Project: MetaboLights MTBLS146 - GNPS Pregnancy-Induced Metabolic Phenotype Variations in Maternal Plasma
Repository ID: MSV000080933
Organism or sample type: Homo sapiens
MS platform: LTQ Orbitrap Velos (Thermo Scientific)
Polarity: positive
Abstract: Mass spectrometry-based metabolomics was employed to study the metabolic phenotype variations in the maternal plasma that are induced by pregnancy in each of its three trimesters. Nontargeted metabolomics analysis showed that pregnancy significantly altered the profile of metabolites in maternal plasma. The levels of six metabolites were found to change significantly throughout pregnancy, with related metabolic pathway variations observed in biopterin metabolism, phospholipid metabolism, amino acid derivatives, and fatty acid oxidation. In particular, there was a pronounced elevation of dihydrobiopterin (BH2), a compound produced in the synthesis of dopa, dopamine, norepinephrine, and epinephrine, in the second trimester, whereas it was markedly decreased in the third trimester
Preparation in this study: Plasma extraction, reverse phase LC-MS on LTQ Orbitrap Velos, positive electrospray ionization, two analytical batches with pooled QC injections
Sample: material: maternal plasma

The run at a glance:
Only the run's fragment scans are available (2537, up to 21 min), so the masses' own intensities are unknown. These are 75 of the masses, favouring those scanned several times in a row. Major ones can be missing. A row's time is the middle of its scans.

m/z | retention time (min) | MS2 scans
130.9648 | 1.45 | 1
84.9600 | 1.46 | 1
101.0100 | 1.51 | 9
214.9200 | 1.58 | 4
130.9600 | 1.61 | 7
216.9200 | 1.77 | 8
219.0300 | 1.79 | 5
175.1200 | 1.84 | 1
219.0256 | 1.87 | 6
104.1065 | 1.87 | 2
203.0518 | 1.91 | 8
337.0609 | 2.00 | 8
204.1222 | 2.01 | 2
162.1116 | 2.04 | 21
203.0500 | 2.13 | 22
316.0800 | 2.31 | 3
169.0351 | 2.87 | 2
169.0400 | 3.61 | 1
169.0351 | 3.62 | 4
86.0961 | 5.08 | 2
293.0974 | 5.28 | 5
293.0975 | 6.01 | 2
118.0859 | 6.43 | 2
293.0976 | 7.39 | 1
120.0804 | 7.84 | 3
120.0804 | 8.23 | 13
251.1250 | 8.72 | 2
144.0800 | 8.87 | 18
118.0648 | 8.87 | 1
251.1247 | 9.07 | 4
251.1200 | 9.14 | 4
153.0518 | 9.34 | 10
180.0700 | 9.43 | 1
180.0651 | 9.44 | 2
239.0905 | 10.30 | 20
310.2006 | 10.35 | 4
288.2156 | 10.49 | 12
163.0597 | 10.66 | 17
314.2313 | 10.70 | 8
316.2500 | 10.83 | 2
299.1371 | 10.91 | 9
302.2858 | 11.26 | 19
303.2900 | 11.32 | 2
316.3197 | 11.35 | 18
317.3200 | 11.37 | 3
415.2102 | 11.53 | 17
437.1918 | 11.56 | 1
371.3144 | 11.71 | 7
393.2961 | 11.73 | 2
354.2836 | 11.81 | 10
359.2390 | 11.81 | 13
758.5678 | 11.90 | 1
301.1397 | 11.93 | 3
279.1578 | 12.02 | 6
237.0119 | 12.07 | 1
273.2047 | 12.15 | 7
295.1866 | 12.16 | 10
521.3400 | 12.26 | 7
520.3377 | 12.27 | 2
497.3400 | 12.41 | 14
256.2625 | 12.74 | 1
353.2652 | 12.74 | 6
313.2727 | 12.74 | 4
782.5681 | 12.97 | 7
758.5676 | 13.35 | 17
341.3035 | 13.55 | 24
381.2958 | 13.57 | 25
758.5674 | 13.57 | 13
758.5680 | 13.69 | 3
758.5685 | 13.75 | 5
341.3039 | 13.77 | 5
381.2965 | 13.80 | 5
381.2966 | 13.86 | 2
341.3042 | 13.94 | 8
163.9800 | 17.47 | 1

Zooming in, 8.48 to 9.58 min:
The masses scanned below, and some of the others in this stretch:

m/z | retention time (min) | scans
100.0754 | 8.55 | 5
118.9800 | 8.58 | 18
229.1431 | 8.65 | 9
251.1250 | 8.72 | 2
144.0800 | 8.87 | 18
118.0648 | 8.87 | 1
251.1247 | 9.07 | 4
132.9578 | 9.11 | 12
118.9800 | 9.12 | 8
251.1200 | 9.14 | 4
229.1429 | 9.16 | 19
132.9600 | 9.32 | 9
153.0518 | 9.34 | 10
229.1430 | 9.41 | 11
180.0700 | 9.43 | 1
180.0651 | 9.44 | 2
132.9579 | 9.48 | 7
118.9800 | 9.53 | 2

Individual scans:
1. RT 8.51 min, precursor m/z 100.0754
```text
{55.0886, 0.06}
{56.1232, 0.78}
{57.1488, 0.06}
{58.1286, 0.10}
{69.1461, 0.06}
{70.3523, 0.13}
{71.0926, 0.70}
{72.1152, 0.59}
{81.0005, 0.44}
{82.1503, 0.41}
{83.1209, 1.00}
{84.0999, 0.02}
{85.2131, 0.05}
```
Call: Composition C5H10NO+; not identified further. This scan alone may not settle the call. Much of the strong signal is not assigned to this ion.

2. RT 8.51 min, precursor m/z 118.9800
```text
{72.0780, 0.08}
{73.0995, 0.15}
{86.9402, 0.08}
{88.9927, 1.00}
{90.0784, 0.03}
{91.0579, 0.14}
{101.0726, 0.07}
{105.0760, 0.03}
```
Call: Reads as inorganic or metal-containing ion. This scan alone may not settle the call. Estimated probability 0.78.

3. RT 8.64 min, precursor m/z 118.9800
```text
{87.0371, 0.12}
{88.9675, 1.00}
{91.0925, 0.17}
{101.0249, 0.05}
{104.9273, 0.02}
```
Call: Reads as inorganic or metal-containing ion. This scan alone may not settle the call. Estimated probability 0.78.

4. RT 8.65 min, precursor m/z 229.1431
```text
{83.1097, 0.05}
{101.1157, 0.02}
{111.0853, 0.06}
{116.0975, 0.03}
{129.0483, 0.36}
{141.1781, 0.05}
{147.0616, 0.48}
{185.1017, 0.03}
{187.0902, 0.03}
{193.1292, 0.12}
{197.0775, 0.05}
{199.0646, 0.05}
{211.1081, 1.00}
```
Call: Composition C12H21O4+; not identified further. This scan alone may not settle the call. Much of the strong signal is not assigned to this ion.

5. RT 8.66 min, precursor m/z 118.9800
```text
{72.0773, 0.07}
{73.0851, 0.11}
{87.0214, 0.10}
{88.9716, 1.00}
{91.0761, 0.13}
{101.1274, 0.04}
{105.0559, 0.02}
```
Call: Reads as inorganic or metal-containing ion. This scan alone may not settle the call. Estimated probability 0.78.

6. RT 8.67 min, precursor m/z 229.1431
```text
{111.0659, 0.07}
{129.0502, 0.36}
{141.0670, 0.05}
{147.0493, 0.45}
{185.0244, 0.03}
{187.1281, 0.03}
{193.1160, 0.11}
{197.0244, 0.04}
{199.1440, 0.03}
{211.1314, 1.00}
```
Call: Likely formula C12H20O4 ([M+H]+, ion C12H21O4+). This scan alone may not settle the call. Estimated probability 0.70.
Peak assignments:
m/z 211.1314 C12H19O3+ (H2O lost)

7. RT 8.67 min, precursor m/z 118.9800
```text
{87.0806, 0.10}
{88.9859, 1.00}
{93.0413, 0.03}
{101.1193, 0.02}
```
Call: Reads as inorganic or metal-containing ion. This scan alone may not settle the call. Estimated probability 0.78.

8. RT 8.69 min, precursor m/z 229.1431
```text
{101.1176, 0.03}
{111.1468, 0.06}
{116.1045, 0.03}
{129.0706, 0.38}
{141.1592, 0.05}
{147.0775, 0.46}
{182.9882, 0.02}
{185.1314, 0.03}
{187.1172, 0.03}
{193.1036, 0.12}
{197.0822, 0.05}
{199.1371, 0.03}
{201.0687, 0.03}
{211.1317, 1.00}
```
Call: Likely formula C12H20O4 ([M+H]+, ion C12H21O4+). Estimated probability 0.72.
Peak assignments:
m/z 211.1317 C12H19O3+ (H2O lost)
m/z 129.0706 C10H9+

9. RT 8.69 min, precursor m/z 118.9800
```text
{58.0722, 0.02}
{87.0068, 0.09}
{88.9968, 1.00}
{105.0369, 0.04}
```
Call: Reads as inorganic or metal-containing ion. This scan alone may not settle the call. Estimated probability 0.78.

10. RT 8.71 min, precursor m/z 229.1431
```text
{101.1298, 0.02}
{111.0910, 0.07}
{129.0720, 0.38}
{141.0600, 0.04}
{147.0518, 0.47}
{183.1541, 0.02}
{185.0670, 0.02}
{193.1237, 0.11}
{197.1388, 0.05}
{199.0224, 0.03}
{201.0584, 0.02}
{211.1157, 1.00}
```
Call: Composition C12H21O4+; not identified further. This scan alone may not settle the call. Much of the strong signal is not assigned to this ion.

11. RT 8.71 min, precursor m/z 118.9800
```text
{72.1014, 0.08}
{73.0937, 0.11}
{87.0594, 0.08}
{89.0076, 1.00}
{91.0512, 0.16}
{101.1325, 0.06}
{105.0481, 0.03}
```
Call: Reads as inorganic or metal-containing ion. This scan alone may not settle the call. Estimated probability 0.78.

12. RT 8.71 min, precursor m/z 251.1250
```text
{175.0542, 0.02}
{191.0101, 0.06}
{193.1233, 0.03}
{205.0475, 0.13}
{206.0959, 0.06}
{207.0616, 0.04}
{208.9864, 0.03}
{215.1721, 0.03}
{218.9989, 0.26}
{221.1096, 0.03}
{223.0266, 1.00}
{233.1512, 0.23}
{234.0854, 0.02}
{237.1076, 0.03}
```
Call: Tentative composition C12H20NaO4+. This ion alone may not settle the call. Much of the strong signal is not assigned to this ion.

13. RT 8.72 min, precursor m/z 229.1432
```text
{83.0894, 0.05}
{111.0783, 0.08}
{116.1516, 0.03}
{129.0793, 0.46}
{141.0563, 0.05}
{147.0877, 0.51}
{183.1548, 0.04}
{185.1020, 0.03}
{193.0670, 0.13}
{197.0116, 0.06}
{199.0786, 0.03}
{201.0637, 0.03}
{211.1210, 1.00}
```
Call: Composition C12H21O4+; not identified further. This scan alone may not settle the call. Much of the strong signal is not assigned to this ion.

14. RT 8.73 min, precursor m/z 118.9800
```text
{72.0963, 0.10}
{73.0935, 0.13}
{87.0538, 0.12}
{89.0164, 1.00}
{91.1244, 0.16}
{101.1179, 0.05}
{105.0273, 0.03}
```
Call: Reads as inorganic or metal-containing ion. This scan alone may not settle the call. Estimated probability 0.78.

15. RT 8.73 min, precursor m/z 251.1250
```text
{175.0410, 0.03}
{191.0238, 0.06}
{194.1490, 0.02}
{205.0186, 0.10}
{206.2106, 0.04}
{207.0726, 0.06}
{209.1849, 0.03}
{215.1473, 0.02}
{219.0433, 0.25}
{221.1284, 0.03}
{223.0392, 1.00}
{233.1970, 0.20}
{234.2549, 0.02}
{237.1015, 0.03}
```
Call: Tentative composition C12H20NaO4+. This ion alone may not settle the call. Much of the strong signal is not assigned to this ion.

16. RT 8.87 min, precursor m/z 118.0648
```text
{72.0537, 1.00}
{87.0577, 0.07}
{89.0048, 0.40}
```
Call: Tentative composition C8H8N+. This scan alone may not settle the call. Much of the strong signal is not assigned to this ion.

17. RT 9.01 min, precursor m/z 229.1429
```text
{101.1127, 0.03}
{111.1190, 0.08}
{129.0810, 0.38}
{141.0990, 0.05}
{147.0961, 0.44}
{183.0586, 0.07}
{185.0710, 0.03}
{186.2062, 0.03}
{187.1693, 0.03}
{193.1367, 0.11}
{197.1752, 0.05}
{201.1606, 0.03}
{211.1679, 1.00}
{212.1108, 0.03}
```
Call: Composition C12H21O4+; not identified further. This scan alone may not settle the call. Much of the strong signal is not assigned to this ion.

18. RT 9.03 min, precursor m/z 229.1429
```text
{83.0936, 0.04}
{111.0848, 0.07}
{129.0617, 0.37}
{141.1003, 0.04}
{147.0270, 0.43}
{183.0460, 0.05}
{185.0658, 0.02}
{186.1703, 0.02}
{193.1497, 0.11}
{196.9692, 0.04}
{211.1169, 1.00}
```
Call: Tentative composition C12H21O4+. This scan alone may not settle the call. Much of the strong signal is not assigned to this ion.

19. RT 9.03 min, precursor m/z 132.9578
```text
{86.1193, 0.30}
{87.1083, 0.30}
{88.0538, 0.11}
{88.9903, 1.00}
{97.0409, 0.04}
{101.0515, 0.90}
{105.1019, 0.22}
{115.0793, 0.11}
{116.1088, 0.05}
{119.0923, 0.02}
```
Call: Reads as inorganic or metal-containing ion. This scan alone may not settle the call. Estimated probability 0.62.

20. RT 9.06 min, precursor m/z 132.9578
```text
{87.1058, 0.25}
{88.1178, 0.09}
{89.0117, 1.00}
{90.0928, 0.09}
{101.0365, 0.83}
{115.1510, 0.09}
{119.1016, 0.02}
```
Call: Reads as inorganic or metal-containing ion. This scan alone may not settle the call. Estimated probability 0.72.

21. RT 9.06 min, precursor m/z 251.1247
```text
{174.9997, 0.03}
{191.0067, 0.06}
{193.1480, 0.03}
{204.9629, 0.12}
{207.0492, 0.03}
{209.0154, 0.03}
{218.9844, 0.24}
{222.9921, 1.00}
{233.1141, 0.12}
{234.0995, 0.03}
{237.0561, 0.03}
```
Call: Composition C12H20NaO4+; not identified further. This ion alone may not settle the call. Much of the strong signal is not assigned to this ion.

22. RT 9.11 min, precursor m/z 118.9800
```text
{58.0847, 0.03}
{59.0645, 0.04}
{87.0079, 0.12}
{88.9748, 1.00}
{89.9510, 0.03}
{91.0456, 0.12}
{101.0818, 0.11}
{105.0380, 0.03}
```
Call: Reads as inorganic or metal-containing ion. This scan alone may not settle the call. Estimated probability 0.78.

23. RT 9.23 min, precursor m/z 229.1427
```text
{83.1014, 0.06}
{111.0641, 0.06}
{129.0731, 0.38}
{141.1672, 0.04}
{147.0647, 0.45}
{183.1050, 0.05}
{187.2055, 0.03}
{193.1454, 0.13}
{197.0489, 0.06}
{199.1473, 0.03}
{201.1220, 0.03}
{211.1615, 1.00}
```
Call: Tentative composition C12H21O4+. This scan alone may not settle the call. Much of the strong signal is not assigned to this ion.

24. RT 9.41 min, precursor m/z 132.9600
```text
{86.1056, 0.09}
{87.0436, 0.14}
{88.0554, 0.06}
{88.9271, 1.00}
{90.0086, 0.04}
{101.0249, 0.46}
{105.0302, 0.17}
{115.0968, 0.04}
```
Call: Reads as inorganic or metal-containing ion. This scan alone may not settle the call. Estimated probability 0.78.

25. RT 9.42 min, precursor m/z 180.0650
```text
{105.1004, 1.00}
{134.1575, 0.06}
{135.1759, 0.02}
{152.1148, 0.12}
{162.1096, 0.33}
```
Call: Composition C9H10NO3+; not identified further. This scan alone may not settle the call. Much of the strong signal is not assigned to this ion.

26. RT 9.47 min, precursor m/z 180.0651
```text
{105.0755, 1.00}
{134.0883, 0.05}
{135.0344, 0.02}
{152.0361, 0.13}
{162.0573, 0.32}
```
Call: Composition C9H10NO3+; not identified further. This scan alone may not settle the call. Much of the strong signal is not assigned to this ion.

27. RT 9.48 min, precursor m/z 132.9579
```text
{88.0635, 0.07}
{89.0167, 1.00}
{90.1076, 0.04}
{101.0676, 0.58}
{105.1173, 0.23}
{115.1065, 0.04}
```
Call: Reads as inorganic or metal-containing ion. This scan alone may not settle the call. Estimated probability 0.73.

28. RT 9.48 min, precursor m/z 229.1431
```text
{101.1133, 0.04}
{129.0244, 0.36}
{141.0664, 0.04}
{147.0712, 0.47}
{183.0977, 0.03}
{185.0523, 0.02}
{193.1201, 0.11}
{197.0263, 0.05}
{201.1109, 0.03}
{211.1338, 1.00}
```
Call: Tentative composition C12H21O4+. This scan alone may not settle the call. Estimated probability 0.75.
Peak assignments:
m/z 211.1338 C12H19O3+ (H2O lost)

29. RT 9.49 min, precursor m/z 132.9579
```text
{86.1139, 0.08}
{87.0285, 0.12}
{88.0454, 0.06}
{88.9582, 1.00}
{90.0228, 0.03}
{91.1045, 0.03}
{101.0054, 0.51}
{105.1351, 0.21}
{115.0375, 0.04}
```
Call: Reads as inorganic or metal-containing ion. This scan alone may not settle the call. Estimated probability 0.77.

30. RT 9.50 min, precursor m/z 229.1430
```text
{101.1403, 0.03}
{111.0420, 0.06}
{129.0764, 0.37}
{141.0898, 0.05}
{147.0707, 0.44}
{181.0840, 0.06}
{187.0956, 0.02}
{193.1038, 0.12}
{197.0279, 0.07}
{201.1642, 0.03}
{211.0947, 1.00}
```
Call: Composition C12H21O4+; not identified further. This scan alone may not settle the call. Much of the strong signal is not assigned to this ion.

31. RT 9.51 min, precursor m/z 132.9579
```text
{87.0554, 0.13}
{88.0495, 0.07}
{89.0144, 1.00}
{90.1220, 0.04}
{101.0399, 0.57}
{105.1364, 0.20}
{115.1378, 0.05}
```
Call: Reads as inorganic or metal-containing ion. This scan alone may not settle the call. Estimated probability 0.74.

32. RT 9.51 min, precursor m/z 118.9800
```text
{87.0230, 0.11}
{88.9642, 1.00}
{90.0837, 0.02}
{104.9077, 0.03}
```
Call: Reads as inorganic or metal-containing ion. Estimated probability 0.65.

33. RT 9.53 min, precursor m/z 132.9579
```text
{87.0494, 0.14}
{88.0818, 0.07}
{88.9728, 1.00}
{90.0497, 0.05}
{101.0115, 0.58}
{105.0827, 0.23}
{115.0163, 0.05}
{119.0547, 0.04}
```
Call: Reads as inorganic or metal-containing ion. This scan alone may not settle the call. Estimated probability 0.74.

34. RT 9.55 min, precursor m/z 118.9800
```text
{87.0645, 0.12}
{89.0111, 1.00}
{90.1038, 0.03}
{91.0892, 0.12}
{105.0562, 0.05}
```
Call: Reads as inorganic or metal-containing ion. This scan alone may not settle the call. Estimated probability 0.78.

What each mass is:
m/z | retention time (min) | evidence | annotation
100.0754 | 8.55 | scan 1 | probably C5H10NO+ (the spectrum may be mixed)
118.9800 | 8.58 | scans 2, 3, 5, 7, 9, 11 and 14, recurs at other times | probably an inorganic or metal-containing ion (perhaps background, or a peak's tail)
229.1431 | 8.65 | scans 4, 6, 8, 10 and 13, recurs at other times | probably C12H20O4 [M+H]+ (perhaps background, or a peak's tail)
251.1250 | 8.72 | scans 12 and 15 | tentatively C12H20NaO4+ (the spectrum may be mixed)
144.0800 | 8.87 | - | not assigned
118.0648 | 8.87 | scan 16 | tentatively C8H8N+ (the spectrum may be mixed)
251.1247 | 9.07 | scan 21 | probably C12H20NaO4+ (the spectrum may be mixed)
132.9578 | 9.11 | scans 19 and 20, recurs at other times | probably an inorganic or metal-containing ion (perhaps background, or a peak's tail)
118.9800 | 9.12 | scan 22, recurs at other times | probably an inorganic or metal-containing ion (perhaps background, or a peak's tail)
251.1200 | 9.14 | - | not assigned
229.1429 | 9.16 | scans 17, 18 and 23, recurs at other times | probably C12H21O4+ (the spectrum may be mixed) (perhaps background, or a peak's tail)
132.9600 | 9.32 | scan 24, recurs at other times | probably an inorganic or metal-containing ion (perhaps background, or a peak's tail)
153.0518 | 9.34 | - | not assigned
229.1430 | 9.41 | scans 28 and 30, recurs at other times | tentatively C12H21O4+ (perhaps background, or a peak's tail)
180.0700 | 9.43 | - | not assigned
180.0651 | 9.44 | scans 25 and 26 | probably C9H10NO3+ (the spectrum may be mixed)
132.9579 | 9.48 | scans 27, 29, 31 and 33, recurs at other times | probably an inorganic or metal-containing ion (perhaps background, or a peak's tail)
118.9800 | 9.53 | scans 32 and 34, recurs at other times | probably an inorganic or metal-containing ion (perhaps background, or a peak's tail)